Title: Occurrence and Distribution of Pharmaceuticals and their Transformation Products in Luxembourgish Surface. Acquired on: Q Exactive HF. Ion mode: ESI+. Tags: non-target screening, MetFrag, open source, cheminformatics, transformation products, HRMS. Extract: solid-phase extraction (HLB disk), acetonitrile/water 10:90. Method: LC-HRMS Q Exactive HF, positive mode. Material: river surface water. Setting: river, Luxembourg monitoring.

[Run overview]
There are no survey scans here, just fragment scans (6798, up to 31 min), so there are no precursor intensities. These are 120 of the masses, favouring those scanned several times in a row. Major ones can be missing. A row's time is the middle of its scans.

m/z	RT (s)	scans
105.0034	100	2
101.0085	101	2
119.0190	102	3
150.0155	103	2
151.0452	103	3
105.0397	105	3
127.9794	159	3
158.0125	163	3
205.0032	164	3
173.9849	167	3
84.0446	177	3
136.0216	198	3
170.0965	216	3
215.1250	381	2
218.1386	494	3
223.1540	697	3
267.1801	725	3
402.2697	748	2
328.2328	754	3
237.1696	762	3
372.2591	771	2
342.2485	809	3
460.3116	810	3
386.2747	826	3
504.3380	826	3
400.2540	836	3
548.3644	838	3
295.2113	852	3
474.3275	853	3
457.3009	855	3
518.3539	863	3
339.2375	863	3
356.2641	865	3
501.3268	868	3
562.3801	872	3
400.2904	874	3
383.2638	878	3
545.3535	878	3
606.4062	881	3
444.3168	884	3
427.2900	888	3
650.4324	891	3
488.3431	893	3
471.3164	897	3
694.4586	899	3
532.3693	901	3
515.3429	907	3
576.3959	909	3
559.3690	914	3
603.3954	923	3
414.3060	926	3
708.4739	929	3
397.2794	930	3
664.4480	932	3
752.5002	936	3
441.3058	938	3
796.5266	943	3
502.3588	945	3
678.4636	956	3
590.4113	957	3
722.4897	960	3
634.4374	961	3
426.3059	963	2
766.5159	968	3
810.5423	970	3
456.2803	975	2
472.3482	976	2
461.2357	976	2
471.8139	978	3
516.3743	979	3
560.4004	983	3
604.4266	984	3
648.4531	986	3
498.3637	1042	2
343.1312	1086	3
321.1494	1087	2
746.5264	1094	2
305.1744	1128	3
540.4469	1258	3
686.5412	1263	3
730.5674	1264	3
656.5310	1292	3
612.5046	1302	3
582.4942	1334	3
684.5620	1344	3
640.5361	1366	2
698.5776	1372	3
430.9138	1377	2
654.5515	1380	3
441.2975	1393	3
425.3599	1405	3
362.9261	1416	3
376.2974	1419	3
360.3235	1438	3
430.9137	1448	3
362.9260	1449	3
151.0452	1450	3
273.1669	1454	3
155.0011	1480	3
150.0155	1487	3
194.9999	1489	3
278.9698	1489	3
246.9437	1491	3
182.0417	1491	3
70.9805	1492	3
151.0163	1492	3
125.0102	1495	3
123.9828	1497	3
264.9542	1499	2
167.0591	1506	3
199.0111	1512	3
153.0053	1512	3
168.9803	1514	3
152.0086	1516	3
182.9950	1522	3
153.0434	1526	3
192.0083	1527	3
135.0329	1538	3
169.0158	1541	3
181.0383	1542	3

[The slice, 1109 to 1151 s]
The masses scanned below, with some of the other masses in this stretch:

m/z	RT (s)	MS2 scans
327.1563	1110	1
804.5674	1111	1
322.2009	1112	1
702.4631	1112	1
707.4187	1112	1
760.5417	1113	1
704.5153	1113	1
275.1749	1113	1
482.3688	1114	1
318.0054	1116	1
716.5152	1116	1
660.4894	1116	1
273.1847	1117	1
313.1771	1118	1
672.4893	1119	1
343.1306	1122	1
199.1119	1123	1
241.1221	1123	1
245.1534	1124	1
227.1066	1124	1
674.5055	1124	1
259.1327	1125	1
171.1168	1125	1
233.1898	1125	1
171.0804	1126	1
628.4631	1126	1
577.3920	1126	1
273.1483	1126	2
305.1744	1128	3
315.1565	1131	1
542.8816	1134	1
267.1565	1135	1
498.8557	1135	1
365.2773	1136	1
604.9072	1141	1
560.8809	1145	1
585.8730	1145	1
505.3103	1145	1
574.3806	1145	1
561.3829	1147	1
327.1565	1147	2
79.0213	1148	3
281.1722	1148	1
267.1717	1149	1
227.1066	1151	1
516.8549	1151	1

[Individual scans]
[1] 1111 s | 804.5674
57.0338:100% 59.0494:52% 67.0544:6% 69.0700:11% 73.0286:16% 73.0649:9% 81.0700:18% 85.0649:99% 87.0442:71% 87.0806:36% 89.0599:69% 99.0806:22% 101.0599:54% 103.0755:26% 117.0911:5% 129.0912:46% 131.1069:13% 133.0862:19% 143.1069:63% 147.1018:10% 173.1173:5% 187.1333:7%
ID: Low-mass fragments fit 131.1069 C7H15O2+, 101.0599 C5H9O2+, 89.0599 C4H9O2+, 87.0442 C4H7O2+, 81.0700 C6H9+, 73.0286 C3H5O2+, 69.0700 C5H9+, 67.0544 C5H7+, 59.0494 C3H7O+, 57.0338 C3H5O+. Often a marker: 89.0599 (polyethylene glycol unit); isomers are possible.

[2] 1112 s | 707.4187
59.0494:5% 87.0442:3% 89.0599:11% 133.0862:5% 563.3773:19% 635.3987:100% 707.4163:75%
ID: C33H64NaO14+; most likely C33H64O14 as [M+Na]+. No structure assigned. Class: Carboxylic acids and derivatives. Another ion of the same compound would help confirm this.
Annotated peaks: 59.0494: C3H7O+; 89.0599: C4H9O2+; 133.0862: C6H13O3+; 707.4163: C33H64NaO14+ (precursor)

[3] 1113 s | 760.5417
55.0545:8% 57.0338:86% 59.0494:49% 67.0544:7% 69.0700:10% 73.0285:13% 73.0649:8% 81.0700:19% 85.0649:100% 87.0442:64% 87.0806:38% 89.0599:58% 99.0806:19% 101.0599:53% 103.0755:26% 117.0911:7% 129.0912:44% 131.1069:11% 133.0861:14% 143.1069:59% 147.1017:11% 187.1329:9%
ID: Low-mass fragments fit 131.1069 C7H15O2+, 101.0599 C5H9O2+, 89.0599 C4H9O2+, 87.0442 C4H7O2+, 81.0700 C6H9+, 73.0285 C3H5O2+, 69.0700 C5H9+, 67.0544 C5H7+, 59.0494 C3H7O+, 57.0338 C3H5O+, 55.0545 C4H7+. Often a marker: 89.0599 (polyethylene glycol unit); isomers are possible.

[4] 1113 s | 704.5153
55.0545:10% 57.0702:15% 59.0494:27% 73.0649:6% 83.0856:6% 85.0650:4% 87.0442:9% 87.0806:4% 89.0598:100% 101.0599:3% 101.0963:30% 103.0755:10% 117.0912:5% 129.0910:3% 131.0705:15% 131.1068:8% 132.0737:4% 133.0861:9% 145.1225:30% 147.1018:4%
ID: C34H74NO13+; most likely C34H70O13 as [M+NH4]+. No structure assigned. Class: Organooxygen compounds.
Annotated peaks: 55.0545: C4H7+; 57.0702: C4H9+; 59.0494: C3H7O+; 73.0649: C4H9O+; 83.0856: C6H11+; 87.0442: C4H7O2+; 87.0806: C5H11O+; 89.0598: C4H9O2+; 101.0963: C6H13O+; 103.0755: C5H11O2+; 117.0912: C6H13O2+; 131.0705: C6H11O3+; 131.1068: C7H15O2+; 133.0861: C6H13O3+; 145.1225: C8H17O2+

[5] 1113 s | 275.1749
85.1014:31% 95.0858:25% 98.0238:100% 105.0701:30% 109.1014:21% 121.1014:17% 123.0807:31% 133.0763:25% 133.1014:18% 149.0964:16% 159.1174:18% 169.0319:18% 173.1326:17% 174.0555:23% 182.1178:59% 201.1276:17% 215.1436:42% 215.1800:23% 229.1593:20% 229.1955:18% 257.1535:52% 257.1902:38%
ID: C16H23N2O2+; most likely C16H22N2O2 as [M+H]+. No structure assigned.
Ranked candidates for C16H22N2O2 [M+H]+: 0.11 N'-(3,3-dimethylbutan-2-yl)-N-phenylbut-2-enediamide, CC(NC(=O)C=CC(=O)Nc1ccccc1)C(C)(C)C; 0.89 not listed
Annotated peaks: 85.1014: C6H13+; 95.0858: C7H11+; 98.0238: C4H4NO2+; 105.0701: C8H9+; 109.1014: C8H13+; 121.1014: C9H13+; 123.0807: C8H11O+; 133.0763: C8H9N2+; 133.1014: C10H13+; 149.0964: C10H13O+; 159.1174: C12H15+; 173.1326: C13H17+; 174.0555: C10H8NO2+; 182.1178: C10H16NO2+ (loss of C6H7N); 201.1276: C14H17O+ (loss of C2H6N2O); 215.1436: C15H19O+ (loss of CH4N2O)

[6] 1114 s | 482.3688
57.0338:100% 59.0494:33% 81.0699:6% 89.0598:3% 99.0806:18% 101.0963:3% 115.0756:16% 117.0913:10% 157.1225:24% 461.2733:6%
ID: C24H52NO8+; most likely C24H48O8 as [M+NH4]+. No structure assigned. Class: Organooxygen compounds.
Ranked candidates for C24H48O8 [M+NH4]+: 0.22 C=CCOCC(C)OCC(C)OCC(C)OCC(C)OCC(C)OCC(C)OCC(C)O (in silico); 0.78 not listed
Annotated peaks: 57.0338: C3H5O+; 59.0494: C3H7O+; 81.0699: C6H9+; 99.0806: C6H11O+; 115.0756: C6H11O2+; 117.0913: C6H13O2+; 157.1225: C9H17O2+

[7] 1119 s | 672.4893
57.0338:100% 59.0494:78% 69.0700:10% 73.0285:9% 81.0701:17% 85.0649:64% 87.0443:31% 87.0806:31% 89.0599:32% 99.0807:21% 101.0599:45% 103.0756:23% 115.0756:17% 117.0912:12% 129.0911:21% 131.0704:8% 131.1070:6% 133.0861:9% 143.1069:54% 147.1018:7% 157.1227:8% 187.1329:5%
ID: C33H70NO12+; most likely C33H66O12 as [M+NH4]+. No structure assigned. Class: Organooxygen compounds.
Annotated peaks: 57.0338: C3H5O+; 59.0494: C3H7O+; 69.0700: C5H9+; 73.0285: C3H5O2+; 81.0701: C6H9+; 85.0649: C5H9O+; 87.0443: C4H7O2+; 87.0806: C5H11O+; 89.0599: C4H9O2+; 99.0807: C6H11O+; 101.0599: C5H9O2+; 103.0756: C5H11O2+; 115.0756: C6H11O2+; 117.0912: C6H13O2+; 129.0911: C7H13O2+; 131.0704: C6H11O3+; 131.1070: C7H15O2+; 133.0861: C6H13O3+; 143.1069: C8H15O2+; 147.1018: C7H15O3+; 157.1227: C9H17O2+; 187.1329: C10H19O3+

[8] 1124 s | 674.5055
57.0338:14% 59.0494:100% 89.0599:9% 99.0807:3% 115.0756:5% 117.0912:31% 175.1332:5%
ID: [M+NH4]+ of C33H68O12: PPG (11), CC(O)COC(C)COC(C)COC(C)COC(C)COC(C)COC(C)COC(C)COC(C)COC(C)COC(C)CO. Class: Organooxygen compounds.
Ranked candidates for C33H68O12 [M+NH4]+: 0.93 PPG (11), CC(O)COC(C)COC(C)COC(C)COC(C)COC(C)COC(C)COC(C)COC(C)COC(C)COC(C)CO; 0.07 not listed
Annotated peaks: 57.0338: C3H5O+; 59.0494: C3H7O+; 89.0599: C4H9O2+; 115.0756: C6H11O2+; 117.0912: C6H13O2+; 175.1332: C9H19O3+

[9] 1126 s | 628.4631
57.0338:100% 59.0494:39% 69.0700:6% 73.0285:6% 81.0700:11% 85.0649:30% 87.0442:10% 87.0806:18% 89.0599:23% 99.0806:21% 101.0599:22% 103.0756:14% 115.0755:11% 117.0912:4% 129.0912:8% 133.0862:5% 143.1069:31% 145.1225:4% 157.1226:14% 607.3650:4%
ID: C31H66NO11+; most likely C31H62O11 as [M+NH4]+. No structure assigned.
Annotated peaks: 57.0338: C3H5O+; 59.0494: C3H7O+; 69.0700: C5H9+; 73.0285: C3H5O2+; 81.0700: C6H9+; 85.0649: C5H9O+; 87.0442: C4H7O2+; 87.0806: C5H11O+; 89.0599: C4H9O2+; 99.0806: C6H11O+; 101.0599: C5H9O2+; 103.0756: C5H11O2+; 115.0755: C6H11O2+; 117.0912: C6H13O2+; 129.0912: C7H13O2+; 133.0862: C6H13O3+; 143.1069: C8H15O2+; 157.1226: C9H17O2+

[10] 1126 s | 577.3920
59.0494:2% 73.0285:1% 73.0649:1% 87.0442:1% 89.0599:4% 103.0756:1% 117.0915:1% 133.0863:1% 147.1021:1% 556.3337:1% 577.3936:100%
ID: Tentative formulas, best first: C30H57O10+, score 0.22. Low-mass fragments fit 147.1021 C7H15O3+, 133.0863 C6H13O3+, 117.0915 C6H13O2+, 103.0756 C5H11O2+, 89.0599 C4H9O2+, 87.0442 C4H7O2+, 73.0649 C4H9O+, 73.0285 C3H5O2+, 59.0494 C3H7O+. Often a marker: 133.0863 (polyethylene glycol unit), 89.0599 (polyethylene glycol unit); isomers are possible.

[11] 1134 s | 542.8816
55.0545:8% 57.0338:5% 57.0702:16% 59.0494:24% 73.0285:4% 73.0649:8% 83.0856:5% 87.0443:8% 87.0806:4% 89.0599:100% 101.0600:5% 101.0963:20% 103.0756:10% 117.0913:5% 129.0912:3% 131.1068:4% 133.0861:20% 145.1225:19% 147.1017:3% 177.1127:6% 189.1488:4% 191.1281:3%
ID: Low-mass fragments fit 103.0756 C5H11O2+, 101.0963 C6H13O+, 101.0600 C5H9O2+, 89.0599 C4H9O2+, 87.0443 C4H7O2+, 83.0856 C6H11+, 59.0494 C3H7O+, 57.0702 C4H9+, 55.0545 C4H7+. Often a marker: 89.0599 (polyethylene glycol unit); isomers are possible.

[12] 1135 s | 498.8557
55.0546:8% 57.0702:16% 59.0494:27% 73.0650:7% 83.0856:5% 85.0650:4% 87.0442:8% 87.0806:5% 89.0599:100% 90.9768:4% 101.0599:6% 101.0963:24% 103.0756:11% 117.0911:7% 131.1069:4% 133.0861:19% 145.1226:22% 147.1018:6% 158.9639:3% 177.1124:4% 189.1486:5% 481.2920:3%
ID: Low-mass fragments fit 145.1226 C8H17O2+, 103.0756 C5H11O2+, 101.0963 C6H13O+, 89.0599 C4H9O2+, 87.0442 C4H7O2+, 73.0650 C4H9O+, 59.0494 C3H7O+, 57.0702 C4H9+, 55.0546 C4H7+. Often a marker: 89.0599 (polyethylene glycol unit); isomers are possible.

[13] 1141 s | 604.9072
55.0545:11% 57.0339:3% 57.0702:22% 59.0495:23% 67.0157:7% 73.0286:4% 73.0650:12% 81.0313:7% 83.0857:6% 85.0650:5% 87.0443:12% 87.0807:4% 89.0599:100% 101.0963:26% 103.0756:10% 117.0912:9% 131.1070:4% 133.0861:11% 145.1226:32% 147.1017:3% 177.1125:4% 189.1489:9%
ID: Low-mass fragments fit 145.1226 C8H17O2+, 117.0912 C6H13O2+, 103.0756 C5H11O2+, 101.0963 C6H13O+, 89.0599 C4H9O2+, 87.0443 C4H7O2+, 83.0857 C6H11+, 73.0650 C4H9O+, 59.0495 C3H7O+, 57.0702 C4H9+, 55.0545 C4H7+. Often a marker: 89.0599 (polyethylene glycol unit); isomers are possible.

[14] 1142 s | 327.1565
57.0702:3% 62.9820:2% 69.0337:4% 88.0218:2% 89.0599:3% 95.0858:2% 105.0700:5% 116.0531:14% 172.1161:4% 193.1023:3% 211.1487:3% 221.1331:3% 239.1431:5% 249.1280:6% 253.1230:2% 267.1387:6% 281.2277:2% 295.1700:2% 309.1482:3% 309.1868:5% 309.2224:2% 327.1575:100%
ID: C18H24NaO4+; most likely C18H24O4 as [M+Na]+. No structure assigned.
Annotated peaks: 57.0702: C4H9+; 69.0337: C4H5O+; 95.0858: C7H11+; 105.0700: C8H9+; 193.1023: C15H13+; 211.1487: C16H19+; 221.1331: C17H17+; 239.1431: C17H19O+; 249.1280: C18H17O+; 253.1230: C17H17O2+; 267.1387: C18H19O2+; 309.1482: C18H22NaO3+ (loss of H2O); 327.1575: C18H24NaO4+ (precursor)

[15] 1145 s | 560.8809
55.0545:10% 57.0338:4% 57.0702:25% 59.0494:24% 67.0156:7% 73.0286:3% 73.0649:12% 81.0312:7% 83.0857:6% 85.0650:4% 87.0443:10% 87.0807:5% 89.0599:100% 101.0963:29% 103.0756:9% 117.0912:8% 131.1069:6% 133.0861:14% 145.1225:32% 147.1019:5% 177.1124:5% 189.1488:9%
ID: Low-mass fragments fit 131.1069 C7H15O2+, 103.0756 C5H11O2+, 101.0963 C6H13O+, 89.0599 C4H9O2+, 87.0807 C5H11O+, 87.0443 C4H7O2+, 83.0857 C6H11+, 59.0494 C3H7O+, 57.0702 C4H9+, 55.0545 C4H7+. Often a marker: 89.0599 (polyethylene glycol unit); isomers are possible.

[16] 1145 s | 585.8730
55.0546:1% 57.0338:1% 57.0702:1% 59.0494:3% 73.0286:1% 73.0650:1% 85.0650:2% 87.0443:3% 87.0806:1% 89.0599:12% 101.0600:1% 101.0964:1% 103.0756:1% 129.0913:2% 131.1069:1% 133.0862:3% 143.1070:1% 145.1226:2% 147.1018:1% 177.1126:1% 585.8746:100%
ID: Low-mass fragments fit 147.1018 C7H15O3+, 145.1226 C8H17O2+, 143.1070 C8H15O2+, 133.0862 C6H13O3+, 131.1069 C7H15O2+, 129.0913 C7H13O2+, 103.0756 C5H11O2+, 101.0964 C6H13O+, 101.0600 C5H9O2+, 89.0599 C4H9O2+, 87.0806 C5H11O+, 87.0443 C4H7O2+, 85.0650 C5H9O+, 73.0650 C4H9O+, 73.0286 C3H5O2+, 59.0494 C3H7O+, 57.0702 C4H9+, 57.0338 C3H5O+. Often a marker: 133.0862 (polyethylene glycol unit), 89.0599 (polyethylene glycol unit); isomers are possible.

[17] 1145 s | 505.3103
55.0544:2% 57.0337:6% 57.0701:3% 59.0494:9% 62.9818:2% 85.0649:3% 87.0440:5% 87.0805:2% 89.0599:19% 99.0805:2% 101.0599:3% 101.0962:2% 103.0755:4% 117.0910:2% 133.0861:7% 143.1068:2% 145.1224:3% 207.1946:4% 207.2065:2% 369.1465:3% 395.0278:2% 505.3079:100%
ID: Low-mass fragments fit 89.0599 C4H9O2+, 87.0440 C4H7O2+, 59.0494 C3H7O+, 57.0701 C4H9+, 57.0337 C3H5O+, 55.0544 C4H7+. Often a marker: 89.0599 (polyethylene glycol unit); isomers are possible.

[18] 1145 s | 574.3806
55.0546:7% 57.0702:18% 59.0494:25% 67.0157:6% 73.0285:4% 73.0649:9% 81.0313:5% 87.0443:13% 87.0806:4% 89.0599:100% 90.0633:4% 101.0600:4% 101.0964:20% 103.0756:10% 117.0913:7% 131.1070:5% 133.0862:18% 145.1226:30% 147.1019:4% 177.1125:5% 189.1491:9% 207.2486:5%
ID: Tentative composition C26H56NO12+.
Annotated peaks: 55.0546: C4H7+; 57.0702: C4H9+; 59.0494: C3H7O+; 73.0285: C3H5O2+; 73.0649: C4H9O+; 87.0443: C4H7O2+; 89.0599: C4H9O2+; 101.0964: C6H13O+; 103.0756: C5H11O2+; 117.0913: C6H13O2+; 131.1070: C7H15O2+; 133.0862: C6H13O3+; 145.1226: C8H17O2+; 177.1125: C8H17O4+; 189.1491: C10H21O3+

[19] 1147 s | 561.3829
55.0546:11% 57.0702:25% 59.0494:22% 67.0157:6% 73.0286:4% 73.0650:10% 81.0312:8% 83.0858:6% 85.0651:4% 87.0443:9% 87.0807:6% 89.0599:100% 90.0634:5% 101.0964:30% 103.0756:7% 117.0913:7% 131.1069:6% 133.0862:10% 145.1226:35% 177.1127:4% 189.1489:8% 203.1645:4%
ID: Low-mass fragments fit 145.1226 C8H17O2+, 133.0862 C6H13O3+, 117.0913 C6H13O2+, 103.0756 C5H11O2+, 101.0964 C6H13O+, 89.0599 C4H9O2+, 87.0807 C5H11O+, 87.0443 C4H7O2+, 83.0858 C6H11+, 73.0650 C4H9O+, 59.0494 C3H7O+, 57.0702 C4H9+, 55.0546 C4H7+. Often a marker: 89.0599 (polyethylene glycol unit); isomers are possible.

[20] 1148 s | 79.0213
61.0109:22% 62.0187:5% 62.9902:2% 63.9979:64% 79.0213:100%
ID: [M+H]+ of C2H6OS: Dimethyl sulfoxide, C[S+](C)[O-].
Ranked candidates for C2H6OS [M+H]+: 0.90 Dimethyl sulfoxide, C[S+](C)[O-]; 0.10 not listed
Annotated peaks: 61.0109: C2H5S+ (loss of H2O); 79.0213: C2H7OS+ (precursor)

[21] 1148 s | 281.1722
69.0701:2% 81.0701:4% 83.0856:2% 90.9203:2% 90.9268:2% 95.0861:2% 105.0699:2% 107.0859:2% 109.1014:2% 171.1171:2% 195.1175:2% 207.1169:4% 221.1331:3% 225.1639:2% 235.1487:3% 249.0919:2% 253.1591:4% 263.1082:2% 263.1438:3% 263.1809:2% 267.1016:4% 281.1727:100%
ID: Tentative composition C14H26NaO4+. Another ion of the same compound would help confirm this.

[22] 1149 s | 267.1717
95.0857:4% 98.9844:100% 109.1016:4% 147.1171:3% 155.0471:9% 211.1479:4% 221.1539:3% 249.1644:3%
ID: [M+H]+ of C12H27O4P, probably Tributyl phosphate, CCCCOP(=O)(OCCCC)OCCCC. Class: Organic phosphoric acids and derivatives.
Ranked candidates for C12H27O4P [M+H]+: 0.88 Tributyl phosphate, CCCCOP(=O)(OCCCC)OCCCC; 0.12 not listed
Annotated peaks: 95.0857: C7H11+; 98.9844: H4O4P+; 155.0471: C4H12O4P+

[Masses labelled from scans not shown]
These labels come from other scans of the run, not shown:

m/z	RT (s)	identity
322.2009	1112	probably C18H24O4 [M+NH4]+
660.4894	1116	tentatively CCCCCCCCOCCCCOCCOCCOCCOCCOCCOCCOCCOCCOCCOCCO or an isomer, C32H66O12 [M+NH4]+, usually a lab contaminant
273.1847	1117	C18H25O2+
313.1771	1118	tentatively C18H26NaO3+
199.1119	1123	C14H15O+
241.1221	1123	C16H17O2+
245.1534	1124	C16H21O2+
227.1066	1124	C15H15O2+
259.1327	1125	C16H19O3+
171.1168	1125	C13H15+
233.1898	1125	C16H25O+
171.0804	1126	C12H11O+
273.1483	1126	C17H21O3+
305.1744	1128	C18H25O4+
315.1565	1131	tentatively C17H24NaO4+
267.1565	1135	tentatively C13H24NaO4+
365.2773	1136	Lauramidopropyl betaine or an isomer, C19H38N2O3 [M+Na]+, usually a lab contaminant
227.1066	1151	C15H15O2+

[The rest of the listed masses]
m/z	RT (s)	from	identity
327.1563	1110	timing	probably [M+Na]+ of the molecule that gives 322.2009 (C18H24O4)
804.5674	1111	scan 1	unassigned
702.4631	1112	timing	probably [M+NH4]+ of the molecule that gives 707.4187 (C33H64O14)
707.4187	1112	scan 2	probably C33H64O14 [M+Na]+
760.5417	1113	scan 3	unassigned
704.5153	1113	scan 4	probably C34H70O13 [M+NH4]+
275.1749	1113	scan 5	probably C16H22N2O2 [M+H]+
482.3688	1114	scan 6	probably C24H48O8 [M+NH4]+, in a PEG-type series, so probably a contaminant
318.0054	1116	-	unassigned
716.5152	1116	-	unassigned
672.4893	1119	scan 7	probably C33H66O12 [M+NH4]+
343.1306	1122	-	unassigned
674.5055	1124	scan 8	PPG (11), C33H68O12 [M+NH4]+, usually a lab contaminant
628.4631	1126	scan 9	probably C31H62O11 [M+NH4]+
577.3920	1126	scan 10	unassigned
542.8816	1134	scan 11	unassigned
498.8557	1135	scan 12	unassigned
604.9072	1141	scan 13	unassigned
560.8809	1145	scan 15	unassigned
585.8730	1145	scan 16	unassigned
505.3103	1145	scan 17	unassigned
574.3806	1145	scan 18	tentatively C26H56NO12+
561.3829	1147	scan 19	unassigned
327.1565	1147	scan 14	probably C18H24O4 [M+Na]+
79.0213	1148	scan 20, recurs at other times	Dimethyl sulfoxide, C2H6OS [M+H]+, usually a lab contaminant (perhaps background, or a peak's tail)
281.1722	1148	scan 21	tentatively C14H26NaO4+
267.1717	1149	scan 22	likely Tributyl phosphate, C12H27O4P [M+H]+, usually a lab contaminant
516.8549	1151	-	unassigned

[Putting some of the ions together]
- At 1112 s, 2 masses probably come from one molecule, C18H24O4: 322.2009 [M+NH4]+ and 327.1563 [M+Na]+.
- At 1112 s, 2 masses probably come from one molecule, C33H64O14: 707.4187 [M+Na]+ and 702.4631 [M+NH4]+.